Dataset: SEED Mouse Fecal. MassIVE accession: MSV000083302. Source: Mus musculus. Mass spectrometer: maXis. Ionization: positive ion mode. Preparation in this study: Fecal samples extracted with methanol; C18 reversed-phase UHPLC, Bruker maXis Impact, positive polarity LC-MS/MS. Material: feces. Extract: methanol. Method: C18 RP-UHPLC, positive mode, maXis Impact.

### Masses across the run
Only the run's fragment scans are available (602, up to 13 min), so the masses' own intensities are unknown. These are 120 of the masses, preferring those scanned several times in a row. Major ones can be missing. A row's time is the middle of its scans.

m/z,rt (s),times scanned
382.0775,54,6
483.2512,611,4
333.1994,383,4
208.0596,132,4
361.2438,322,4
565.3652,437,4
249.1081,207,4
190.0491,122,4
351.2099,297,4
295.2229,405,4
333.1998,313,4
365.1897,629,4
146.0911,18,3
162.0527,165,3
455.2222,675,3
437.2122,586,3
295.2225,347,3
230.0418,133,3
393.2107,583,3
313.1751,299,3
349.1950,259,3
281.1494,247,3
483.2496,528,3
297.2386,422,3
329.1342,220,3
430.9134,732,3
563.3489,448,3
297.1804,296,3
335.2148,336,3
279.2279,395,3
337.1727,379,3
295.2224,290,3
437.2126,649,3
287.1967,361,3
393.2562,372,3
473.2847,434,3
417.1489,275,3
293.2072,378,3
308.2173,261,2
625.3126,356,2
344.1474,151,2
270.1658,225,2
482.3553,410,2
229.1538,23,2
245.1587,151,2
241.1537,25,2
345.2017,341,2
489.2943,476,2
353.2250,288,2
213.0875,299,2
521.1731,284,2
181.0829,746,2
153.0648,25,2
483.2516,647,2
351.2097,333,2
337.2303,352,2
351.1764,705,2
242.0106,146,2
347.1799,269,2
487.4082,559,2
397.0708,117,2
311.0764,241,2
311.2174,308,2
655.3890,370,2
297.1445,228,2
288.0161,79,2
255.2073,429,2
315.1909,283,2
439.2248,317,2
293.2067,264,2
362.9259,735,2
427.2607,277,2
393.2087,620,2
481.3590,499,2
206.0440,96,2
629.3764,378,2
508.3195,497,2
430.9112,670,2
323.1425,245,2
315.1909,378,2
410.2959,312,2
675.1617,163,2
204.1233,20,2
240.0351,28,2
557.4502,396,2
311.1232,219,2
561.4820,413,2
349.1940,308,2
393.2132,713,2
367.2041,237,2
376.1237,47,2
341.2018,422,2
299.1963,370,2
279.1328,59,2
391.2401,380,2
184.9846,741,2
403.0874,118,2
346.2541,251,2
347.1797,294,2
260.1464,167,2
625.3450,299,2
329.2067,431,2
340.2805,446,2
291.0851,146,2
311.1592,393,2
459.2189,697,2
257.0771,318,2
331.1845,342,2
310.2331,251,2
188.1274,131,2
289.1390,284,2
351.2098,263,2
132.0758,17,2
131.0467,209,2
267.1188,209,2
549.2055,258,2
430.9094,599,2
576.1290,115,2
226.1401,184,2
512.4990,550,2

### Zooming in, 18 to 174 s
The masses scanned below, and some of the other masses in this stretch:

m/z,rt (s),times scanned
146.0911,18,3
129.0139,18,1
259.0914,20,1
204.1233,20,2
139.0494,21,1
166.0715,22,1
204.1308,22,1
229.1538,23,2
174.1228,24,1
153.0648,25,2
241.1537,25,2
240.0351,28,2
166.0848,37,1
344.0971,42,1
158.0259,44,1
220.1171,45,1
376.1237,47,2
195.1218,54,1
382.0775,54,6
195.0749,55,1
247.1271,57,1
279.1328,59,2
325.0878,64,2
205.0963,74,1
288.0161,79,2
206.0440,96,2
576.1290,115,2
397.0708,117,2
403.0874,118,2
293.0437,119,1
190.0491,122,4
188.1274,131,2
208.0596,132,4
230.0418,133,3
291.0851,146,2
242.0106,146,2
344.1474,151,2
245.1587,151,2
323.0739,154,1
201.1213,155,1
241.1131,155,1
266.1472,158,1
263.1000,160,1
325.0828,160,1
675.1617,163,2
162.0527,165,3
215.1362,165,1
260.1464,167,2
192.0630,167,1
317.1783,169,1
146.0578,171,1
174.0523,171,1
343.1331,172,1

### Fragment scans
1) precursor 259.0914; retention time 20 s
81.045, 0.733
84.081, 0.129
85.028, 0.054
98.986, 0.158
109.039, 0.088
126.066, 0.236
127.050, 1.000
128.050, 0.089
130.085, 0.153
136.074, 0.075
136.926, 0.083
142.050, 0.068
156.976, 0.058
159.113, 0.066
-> Ion C10H15N2O6+, likely [M+H]+ of C10H14N2O6; structure open.
Ranked candidates for C10H14N2O6 [M+H]+: Imidazoleacetic acid riboside, O=C(O)Cc1cn(C2OC(CO)C(O)C2O)cn1 (45%) | O=C(O)Cc1cncn1C1OC(CO)C(O)C1O (12%) | none of these (43%)
Annotated peaks: 81.045 = C4H5N2+ | 84.081 = C5H10N+ | 85.028 = C4H5O2+ | 109.039 = C5H5N2O+ | 127.050 = C5H7N2O2+ | 128.050 = C9H6N+ | 130.085 = C6H12NO2+ | 136.074 = C8H10NO+ | 142.050 = C6H8NO3+ | 159.113 = C7H15N2O2+

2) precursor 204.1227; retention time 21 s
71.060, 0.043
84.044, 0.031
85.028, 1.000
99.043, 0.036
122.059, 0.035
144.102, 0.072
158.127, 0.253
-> Composition C9H18NO4+; not identified further.
Annotated peaks: 85.028 = C4H5O2+ | 144.102 = C7H14NO2+

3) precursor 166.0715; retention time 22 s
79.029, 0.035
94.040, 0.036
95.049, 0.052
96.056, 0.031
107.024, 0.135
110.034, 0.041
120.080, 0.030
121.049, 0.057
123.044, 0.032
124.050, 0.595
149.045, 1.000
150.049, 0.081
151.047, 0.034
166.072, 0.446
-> Composition C6H8N5O+; not identified further. Class: Imidazopyrimidines.
Annotated peaks: 107.024 = C5H3N2O+ | 110.034 = C4H4N3O+ | 121.049 = C5H5N4+ | 124.050 = C5H6N3O+ | 149.045 = C6H5N4O+ | 166.072 = C6H8N5O+ precursor

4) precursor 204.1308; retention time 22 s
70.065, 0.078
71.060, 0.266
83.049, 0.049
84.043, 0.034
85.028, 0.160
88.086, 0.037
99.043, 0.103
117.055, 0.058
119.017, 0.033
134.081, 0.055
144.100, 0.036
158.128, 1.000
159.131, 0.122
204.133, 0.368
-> No annotation.

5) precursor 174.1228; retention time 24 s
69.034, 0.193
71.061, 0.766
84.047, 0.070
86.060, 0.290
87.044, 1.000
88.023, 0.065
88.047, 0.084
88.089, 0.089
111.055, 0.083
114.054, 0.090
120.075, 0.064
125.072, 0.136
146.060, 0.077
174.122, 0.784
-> Ion C7H16N3O2+, likely [M+H]+ of C7H15N3O2; structure open.
Annotated peaks: 69.034 = C4H5O+ | 71.061 = C3H7N2+ | 86.060 = C4H8NO+ | 87.044 = C4H7O2+ | 111.055 = C5H7N2O+ | 114.054 = C5H8NO2+ | 120.075 = C3H10N3O2+ | 125.072 = C6H9N2O+ | 174.122 = C7H16N3O2+ precursor

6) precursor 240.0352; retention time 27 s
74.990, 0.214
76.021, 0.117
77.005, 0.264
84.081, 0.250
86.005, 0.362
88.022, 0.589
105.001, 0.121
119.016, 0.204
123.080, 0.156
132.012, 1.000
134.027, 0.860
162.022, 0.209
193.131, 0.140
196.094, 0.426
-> Candidate ion formulas, none certain: C7H14NO4S2+ 0.41.

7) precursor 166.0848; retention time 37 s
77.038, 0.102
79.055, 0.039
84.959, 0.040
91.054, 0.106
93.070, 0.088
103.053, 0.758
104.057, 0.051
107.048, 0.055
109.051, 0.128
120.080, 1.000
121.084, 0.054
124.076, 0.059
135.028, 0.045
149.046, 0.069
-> [M+H]+ of C9H11NO2. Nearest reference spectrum Phenylalanine, NC(Cc1ccccc1)C(=O)O; the fit is partial, so an isomer is as likely.
Annotated peaks: 79.055 = C6H7+ | 91.054 = C7H7+ | 93.070 = C7H9+ | 103.053 = C8H7+ | 107.048 = C7H7O+ | 120.080 = C8H10N+

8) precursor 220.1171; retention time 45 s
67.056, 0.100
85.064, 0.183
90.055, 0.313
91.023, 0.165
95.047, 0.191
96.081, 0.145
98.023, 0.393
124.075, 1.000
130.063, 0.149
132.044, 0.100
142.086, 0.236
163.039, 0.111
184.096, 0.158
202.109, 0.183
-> [M+H]+ of C9H17NO5. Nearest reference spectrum pantothenic acid, C(O)(C(=O)NCCC(=O)O)C(C)(C)CO; the fit is partial, so an isomer is as likely.
Annotated peaks: 67.056 = C5H7+ | 85.064 = C5H9O+ | 90.055 = C3H8NO2+ | 95.047 = C6H7O+ | 96.081 = C6H10N+ | 98.023 = C4H4NO2+ | 124.075 = C7H10NO+ | 142.086 = C7H12NO2+ | 184.096 = C9H14NO3+ | 202.109 = C9H16NO4+

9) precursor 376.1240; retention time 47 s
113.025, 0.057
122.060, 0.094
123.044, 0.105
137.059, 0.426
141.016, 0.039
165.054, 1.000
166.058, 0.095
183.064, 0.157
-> Ion C15H22NO10+, likely [M+NH4]+ of C15H18O10; structure open. Class: Organooxygen compounds.
Ranked candidates for C15H18O10 [M+NH4]+: O=C(O)CCc1cc(O)cc(OC2OC(C(=O)O)C(O)C(O)C2O)c1 (8%) | O=C(CCc1cc(O)cc(O)c1)OC1OC(C(=O)O)C(O)C(O)C1O (in silico) (3%) | none of these (89%)
Annotated peaks: 113.025 = C5H5O3+ | 123.044 = C7H7O2+ | 137.059 = C8H9O2+ | 165.054 = C9H9O3+ | 183.064 = C9H11O4+

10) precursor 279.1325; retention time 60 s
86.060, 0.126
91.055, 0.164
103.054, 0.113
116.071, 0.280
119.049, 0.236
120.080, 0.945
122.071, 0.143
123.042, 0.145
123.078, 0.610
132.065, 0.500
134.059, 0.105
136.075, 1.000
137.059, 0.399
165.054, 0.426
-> Ion C14H19N2O4+, likely [M+H]+ of C14H18N2O4; structure open.
Ranked candidates for C14H18N2O4 [M+H]+: NC(Cc1ccccc1)C(=O)N1CC(O)CC1C(=O)O (8%) | prolyltyrosine, O=C(O)C(Cc1ccc(O)cc1)NC(=O)C1CCCN1 (5%) | none of these (87%)
Annotated peaks: 86.060 = C4H8NO+ | 91.055 = C7H7+ | 103.054 = C8H7+ | 116.071 = C5H10NO2+ | 119.049 = C8H7O+ | 120.080 = C8H10N+ | 123.042 = C7H7O2+ | 123.078 = C3H11N2O3+ | 132.065 = C5H10NO3+ | 134.059 = C8H8NO+ | 136.075 = C8H10NO+ | 137.059 = C8H9O2+ | 165.054 = C9H9O3+

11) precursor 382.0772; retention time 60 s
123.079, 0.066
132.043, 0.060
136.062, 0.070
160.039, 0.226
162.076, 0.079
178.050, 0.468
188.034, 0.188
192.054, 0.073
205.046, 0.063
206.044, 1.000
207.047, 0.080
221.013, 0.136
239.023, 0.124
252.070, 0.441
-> Ion C16H16NO10+, likely [M+H]+ of C16H15NO10; structure open.
Annotated peaks: 123.079 = C8H11O+ | 132.043 = C8H6NO+ | 136.062 = C4H10NO4+ | 160.039 = C9H6NO2+ | 178.050 = C9H8NO3+ | 188.034 = C10H6NO3+ | 206.044 = C10H8NO4+

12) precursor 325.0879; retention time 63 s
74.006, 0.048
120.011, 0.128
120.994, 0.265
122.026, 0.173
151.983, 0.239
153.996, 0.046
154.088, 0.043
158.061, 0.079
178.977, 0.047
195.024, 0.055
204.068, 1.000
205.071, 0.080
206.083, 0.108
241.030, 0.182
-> Ion C11H21N2O5S2+, likely [M+H]+ of C11H20N2O5S2; structure open.
Ranked candidates for C11H20N2O5S2 [M+H]+: CCCCC(=O)NC(CSSCC(N)C(=O)O)C(=O)O (in silico) (22%) | none of these (78%)
Annotated peaks: 74.006 = C2H4NS+ | 120.011 = C3H6NO2S+ | 120.994 = C3H5O3S+ | 122.026 = C3H8NO2S+ | 151.983 = C3H6NO2S2+ | 153.996 = C6H4NO2S+ | 154.088 = C8H12NO2+ | 158.061 = C10H8NO+ | 178.977 = C3H3N2O5S+ | 204.068 = C8H14NO3S+ | 241.030 = C6H13N2O4S2+

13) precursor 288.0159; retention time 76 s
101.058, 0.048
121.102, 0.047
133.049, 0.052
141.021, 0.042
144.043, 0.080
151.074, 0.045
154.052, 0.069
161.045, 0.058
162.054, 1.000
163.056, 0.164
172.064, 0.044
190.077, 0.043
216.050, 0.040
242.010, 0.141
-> Ion C10H10NO7S+, likely [M+H]+ of C10H9NO7S; structure open.
Ranked candidates for C10H9NO7S [M+H]+: O=C(O)CC1C(=O)Nc2ccc(OS(=O)(=O)O)cc21 (in silico) (17%) | none of these (83%)
Annotated peaks: 144.043 = C9H6NO+ | 162.054 = C9H8NO2+ | 242.010 = C9H8NO5S+

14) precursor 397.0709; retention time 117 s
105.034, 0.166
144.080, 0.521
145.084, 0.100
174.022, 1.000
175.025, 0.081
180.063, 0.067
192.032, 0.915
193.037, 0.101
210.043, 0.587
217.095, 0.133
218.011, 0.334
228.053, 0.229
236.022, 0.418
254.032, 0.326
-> Candidate ion formulas, none certain: C16H17N2O8S+ 0.23.

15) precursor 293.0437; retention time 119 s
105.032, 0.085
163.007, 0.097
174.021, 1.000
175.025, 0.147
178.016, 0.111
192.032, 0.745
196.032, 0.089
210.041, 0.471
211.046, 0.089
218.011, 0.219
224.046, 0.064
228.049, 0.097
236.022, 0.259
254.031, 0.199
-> Candidate ion formulas, none certain: C9H13N2O7S+ 0.32. Neutral losses: C2H5NO2 to 218.011.

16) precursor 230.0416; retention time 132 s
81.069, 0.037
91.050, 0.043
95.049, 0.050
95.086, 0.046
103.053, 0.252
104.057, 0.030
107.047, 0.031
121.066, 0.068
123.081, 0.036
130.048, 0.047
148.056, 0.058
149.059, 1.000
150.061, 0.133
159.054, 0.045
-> Candidate ion formulas, none certain: C8H12N3OS2+ 0.17; C10H13ClNOS+ 0.09.

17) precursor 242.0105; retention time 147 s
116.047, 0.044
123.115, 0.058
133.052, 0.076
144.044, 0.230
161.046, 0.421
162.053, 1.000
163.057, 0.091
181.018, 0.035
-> Ion C9H8NO5S+, likely [M+H]+ of C9H7NO5S; structure open.
Ranked candidates for C9H7NO5S [M+H]+: (2-oxo-1H-quinolin-8-yl) hydrogen sulfate, O=c1ccc2cccc(OS(=O)(=O)O)c2[nH]1 (24%) | (8-hydroxyquinolin-5-yl) hydrogen sulfate, O=S(=O)(O)Oc1ccc(O)c2ncccc12 (10%) | 2,8-Quinolinediol 2-sulfate, O=S(=O)(O)Oc1ccc2cccc(O)c2n1 (3%) | none of these (63%)
Annotated peaks: 144.044 = C9H6NO+ | 162.053 = C9H8NO2+

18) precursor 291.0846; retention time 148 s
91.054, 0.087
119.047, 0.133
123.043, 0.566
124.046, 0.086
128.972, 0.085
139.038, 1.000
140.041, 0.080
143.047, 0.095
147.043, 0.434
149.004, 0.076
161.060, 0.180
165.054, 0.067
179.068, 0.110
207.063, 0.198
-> [M+H]+ of C15H14O6. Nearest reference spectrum epicatechin, Oc1cc(O)c2c(c1)OC(c1ccc(O)c(O)c1)C(O)C2; the fit is partial, so an isomer is as likely. Could also be 3`,4,4`,5,7-Pentahydroxyflavan (Oc1cc(O)c2c(c1)OC(c1ccc(O)c(O)c1)CC2O).
Annotated peaks: 123.043 = C7H7O2+ | 139.038 = C7H7O3+ | 147.043 = C9H7O2+ | 161.060 = C10H9O2+ | 165.054 = C9H9O3+ | 207.063 = C11H11O4+

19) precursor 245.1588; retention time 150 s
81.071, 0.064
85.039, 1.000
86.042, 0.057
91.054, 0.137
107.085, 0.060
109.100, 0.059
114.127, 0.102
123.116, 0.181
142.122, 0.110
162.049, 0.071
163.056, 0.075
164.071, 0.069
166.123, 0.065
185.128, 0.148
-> Fragments with one fitting formula: 114.127 C7H16N+, 85.039 C3H5N2O+, 81.071 C6H9+.

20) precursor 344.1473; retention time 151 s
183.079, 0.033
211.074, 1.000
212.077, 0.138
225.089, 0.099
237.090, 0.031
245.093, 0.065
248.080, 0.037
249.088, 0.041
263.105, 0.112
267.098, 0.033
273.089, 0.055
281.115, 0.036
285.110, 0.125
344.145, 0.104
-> Ion formula probably C19H22NO5+.
Annotated peaks: 211.074 = C14H11O2+ | 225.089 = C15H13O2+ | 263.105 = C18H15O2+ | 273.089 = C19H13O2+ | 285.110 = C17H17O4+ | 344.145 = C19H22NO5+ precursor

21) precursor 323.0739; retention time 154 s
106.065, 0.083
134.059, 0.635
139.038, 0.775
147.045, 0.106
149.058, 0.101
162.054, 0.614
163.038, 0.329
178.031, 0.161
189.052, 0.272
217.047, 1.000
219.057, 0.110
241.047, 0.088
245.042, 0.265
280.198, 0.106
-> Candidate ion formulas, none certain: C9H16N4O7P+ 0.20.

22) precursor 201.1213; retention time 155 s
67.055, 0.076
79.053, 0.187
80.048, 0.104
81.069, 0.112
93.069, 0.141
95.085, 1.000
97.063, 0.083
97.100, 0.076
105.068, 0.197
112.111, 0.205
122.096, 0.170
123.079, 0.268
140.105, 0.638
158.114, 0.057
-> Candidate ion formulas, none certain: C9H17N2O3+ 0.11. Fragments with one fitting formula: 112.111 C7H14N+, 97.100 C7H13+.

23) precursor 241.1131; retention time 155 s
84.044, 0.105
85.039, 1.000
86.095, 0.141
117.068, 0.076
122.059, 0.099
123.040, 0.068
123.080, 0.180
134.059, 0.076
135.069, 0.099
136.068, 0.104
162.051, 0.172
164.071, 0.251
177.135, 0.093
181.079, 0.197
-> Fragments with one fitting formula: 86.095 C5H12N+, 85.039 C3H5N2O+.

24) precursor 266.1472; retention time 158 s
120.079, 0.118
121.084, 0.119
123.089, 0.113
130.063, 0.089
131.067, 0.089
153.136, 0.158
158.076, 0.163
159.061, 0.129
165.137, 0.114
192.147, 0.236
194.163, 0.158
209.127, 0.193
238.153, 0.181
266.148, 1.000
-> Candidate ion formulas, none certain: C13H20N3O3+ 0.15. Neutral losses: CO to 238.153, C2H2O3 to 192.147.

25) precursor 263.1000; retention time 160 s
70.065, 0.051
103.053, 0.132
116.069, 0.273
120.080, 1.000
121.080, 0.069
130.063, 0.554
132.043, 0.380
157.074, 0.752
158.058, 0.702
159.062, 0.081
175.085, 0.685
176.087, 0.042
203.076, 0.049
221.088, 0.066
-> Composition C13H15N2O4+; not identified further.
Ranked candidates for C13H14N2O4 [M+H]+: CC(=O)N1C(C(=O)O)CC2(O)c3ccccc3NC12 (16%) | none of these (84%)
Annotated peaks: 70.065 = C4H8N+ | 103.053 = C8H7+ | 116.069 = C5H10NO2+ | 120.080 = C8H10N+ | 130.063 = C9H8N+ | 158.058 = C10H8NO+

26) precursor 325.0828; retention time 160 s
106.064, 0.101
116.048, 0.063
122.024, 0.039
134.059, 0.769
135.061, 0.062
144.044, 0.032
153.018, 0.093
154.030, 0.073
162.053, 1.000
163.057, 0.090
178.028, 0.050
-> Ion C14H17N2O5S+, likely [M+H]+ of C14H16N2O5S; structure open. Class: Carboxylic acids and derivatives.
Annotated peaks: 106.064 = C7H8N+ | 116.048 = C8H6N+ | 134.059 = C8H8NO+ | 153.018 = C7H5O4+

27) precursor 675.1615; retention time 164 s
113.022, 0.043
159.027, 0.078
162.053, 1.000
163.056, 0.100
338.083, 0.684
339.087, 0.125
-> Ion formula probably C30H31N2O16+.
Annotated peaks: 113.022 = C5H5O3+

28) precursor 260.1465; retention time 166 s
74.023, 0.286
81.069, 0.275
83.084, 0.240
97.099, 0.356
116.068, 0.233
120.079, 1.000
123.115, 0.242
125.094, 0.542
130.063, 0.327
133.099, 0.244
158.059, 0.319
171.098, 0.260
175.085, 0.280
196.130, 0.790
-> Ion C12H22NO5+, likely [M+H]+ of C12H21NO5; structure open.
Annotated peaks: 74.023 = C2H4NO2+ | 81.069 = C6H9+ | 83.084 = C6H11+ | 120.079 = C8H10N+ | 158.059 = C10H8NO+

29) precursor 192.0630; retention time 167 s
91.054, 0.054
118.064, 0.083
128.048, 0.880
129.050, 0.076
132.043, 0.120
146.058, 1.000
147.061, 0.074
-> Likely (2-oxo-2,3-dihydro-1H-indol-3-yl)acetic acid, O=C(O)CC1C(O)=Nc2ccccc21 (C10H9NO3, [M+H]+).
Ranked candidates for C10H9NO3 [M+H]+: (2-oxo-2,3-dihydro-1H-indol-3-yl)acetic acid, O=C(O)CC1C(O)=Nc2ccccc21 (88%) | none of these (12%)
Annotated peaks: 91.054 = C7H7+ benzyl/tropylium | 118.064 = C8H8N+ | 132.043 = C8H6NO+ (piece *C1C(O)=Nc2ccccc21)

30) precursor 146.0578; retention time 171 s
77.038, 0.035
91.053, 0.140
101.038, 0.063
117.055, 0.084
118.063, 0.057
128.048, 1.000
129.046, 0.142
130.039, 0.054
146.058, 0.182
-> Candidate ion formulas, none certain: C7H9NNaO+ 0.19. Neutral losses: H2O to 128.048.

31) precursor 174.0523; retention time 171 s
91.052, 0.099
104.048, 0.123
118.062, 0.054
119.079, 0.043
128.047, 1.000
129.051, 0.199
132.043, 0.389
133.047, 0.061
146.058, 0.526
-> Appears at about the same time as scan 29, and together they fit one molecule, C10H9NO3, as [M+H]+ there and [M+H-H2O]+ here. From this scan alone: Candidate ion formulas, none certain: C8H9NNaO2+ 0.09. Neutral losses: CO to 146.058, C2H2O to 132.043, CH2O2 to 128.047.

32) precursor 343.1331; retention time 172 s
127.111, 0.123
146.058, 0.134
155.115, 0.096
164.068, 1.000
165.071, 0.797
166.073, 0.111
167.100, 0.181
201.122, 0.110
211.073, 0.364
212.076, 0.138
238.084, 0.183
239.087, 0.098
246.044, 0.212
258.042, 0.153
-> Neutral losses: C6H8O6 to 167.100.

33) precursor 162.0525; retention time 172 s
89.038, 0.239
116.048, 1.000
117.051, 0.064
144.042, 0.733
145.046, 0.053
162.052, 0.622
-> Candidate ion formulas, none certain: C7H9NNaO2+ 0.31. Neutral losses: H2O to 144.042, CH2O2 to 116.048.

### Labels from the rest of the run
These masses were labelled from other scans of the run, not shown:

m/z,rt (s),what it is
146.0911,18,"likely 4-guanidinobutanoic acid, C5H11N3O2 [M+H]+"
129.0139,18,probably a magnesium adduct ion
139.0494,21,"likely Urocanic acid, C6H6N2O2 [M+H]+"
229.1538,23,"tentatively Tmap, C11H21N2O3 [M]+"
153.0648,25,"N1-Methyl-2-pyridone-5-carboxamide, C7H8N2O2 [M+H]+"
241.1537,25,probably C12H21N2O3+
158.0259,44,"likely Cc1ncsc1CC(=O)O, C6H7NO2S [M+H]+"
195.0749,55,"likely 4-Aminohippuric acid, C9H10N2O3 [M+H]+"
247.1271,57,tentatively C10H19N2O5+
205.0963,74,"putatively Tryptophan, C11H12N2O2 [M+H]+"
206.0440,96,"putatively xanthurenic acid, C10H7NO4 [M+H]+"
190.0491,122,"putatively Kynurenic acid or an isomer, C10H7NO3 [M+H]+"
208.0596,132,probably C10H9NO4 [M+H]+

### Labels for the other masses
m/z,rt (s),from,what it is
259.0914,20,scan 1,probably C10H14N2O6 [M+H]+
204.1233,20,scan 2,C9H18NO4+
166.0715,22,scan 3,C6H8N5O+
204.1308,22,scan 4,unknown
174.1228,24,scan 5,probably C7H15N3O2 [M+H]+
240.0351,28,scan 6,unknown
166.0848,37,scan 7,"tentatively Phenylalanine or an isomer, C9H11NO2 [M+H]+"
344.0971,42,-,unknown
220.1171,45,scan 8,"tentatively pantothenic acid or an isomer, C9H17NO5 [M+H]+"
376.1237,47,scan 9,probably C15H18O10 [M+NH4]+
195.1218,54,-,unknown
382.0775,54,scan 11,probably C16H15NO10 [M+H]+
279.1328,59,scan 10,probably C14H18N2O4 [M+H]+
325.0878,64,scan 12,probably C11H20N2O5S2 [M+H]+
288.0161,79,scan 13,probably C10H9NO7S [M+H]+
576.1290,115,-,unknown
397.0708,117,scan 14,unknown
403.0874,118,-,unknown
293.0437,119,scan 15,unknown
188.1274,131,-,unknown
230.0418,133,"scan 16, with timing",probably [M+Na]+ of the molecule that gives 208.0596 (C10H9NO4)
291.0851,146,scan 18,"tentatively epicatechin or an isomer, C15H14O6 [M+H]+"
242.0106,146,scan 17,probably C9H7NO5S [M+H]+
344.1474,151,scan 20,tentatively C19H22NO5+
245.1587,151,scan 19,unknown
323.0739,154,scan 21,unknown
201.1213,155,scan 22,unknown
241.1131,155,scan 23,unknown
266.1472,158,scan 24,unknown
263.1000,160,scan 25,C13H15N2O4+
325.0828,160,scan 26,probably C14H16N2O5S [M+H]+
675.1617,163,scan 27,tentatively C30H31N2O16+
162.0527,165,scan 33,unknown
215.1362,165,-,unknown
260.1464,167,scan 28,probably C12H21NO5 [M+H]+
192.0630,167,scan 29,"likely (2-oxo-2,3-dihydro-1H-indol-3-yl)acetic acid, C10H9NO3 [M+H]+"
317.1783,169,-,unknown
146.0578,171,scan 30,unknown
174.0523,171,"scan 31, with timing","probably [M+H-H2O]+ of the molecule that gives 192.0630 (likely (2-oxo-2,3-dihydro-1H-indol-3-yl)acetic acid)"
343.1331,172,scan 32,unknown

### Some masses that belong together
- At 132 s, 2 masses probably come from one molecule, C10H9NO4: 208.0596 [M+H]+ and 230.0418 [M+Na]+.
- At 167 s, 2 masses probably come from one molecule, likely (2-oxo-2,3-dihydro-1H-indol-3-yl)acetic acid (C10H9NO3): 192.0630 [M+H]+ and 174.0523 [M+H-H2O]+.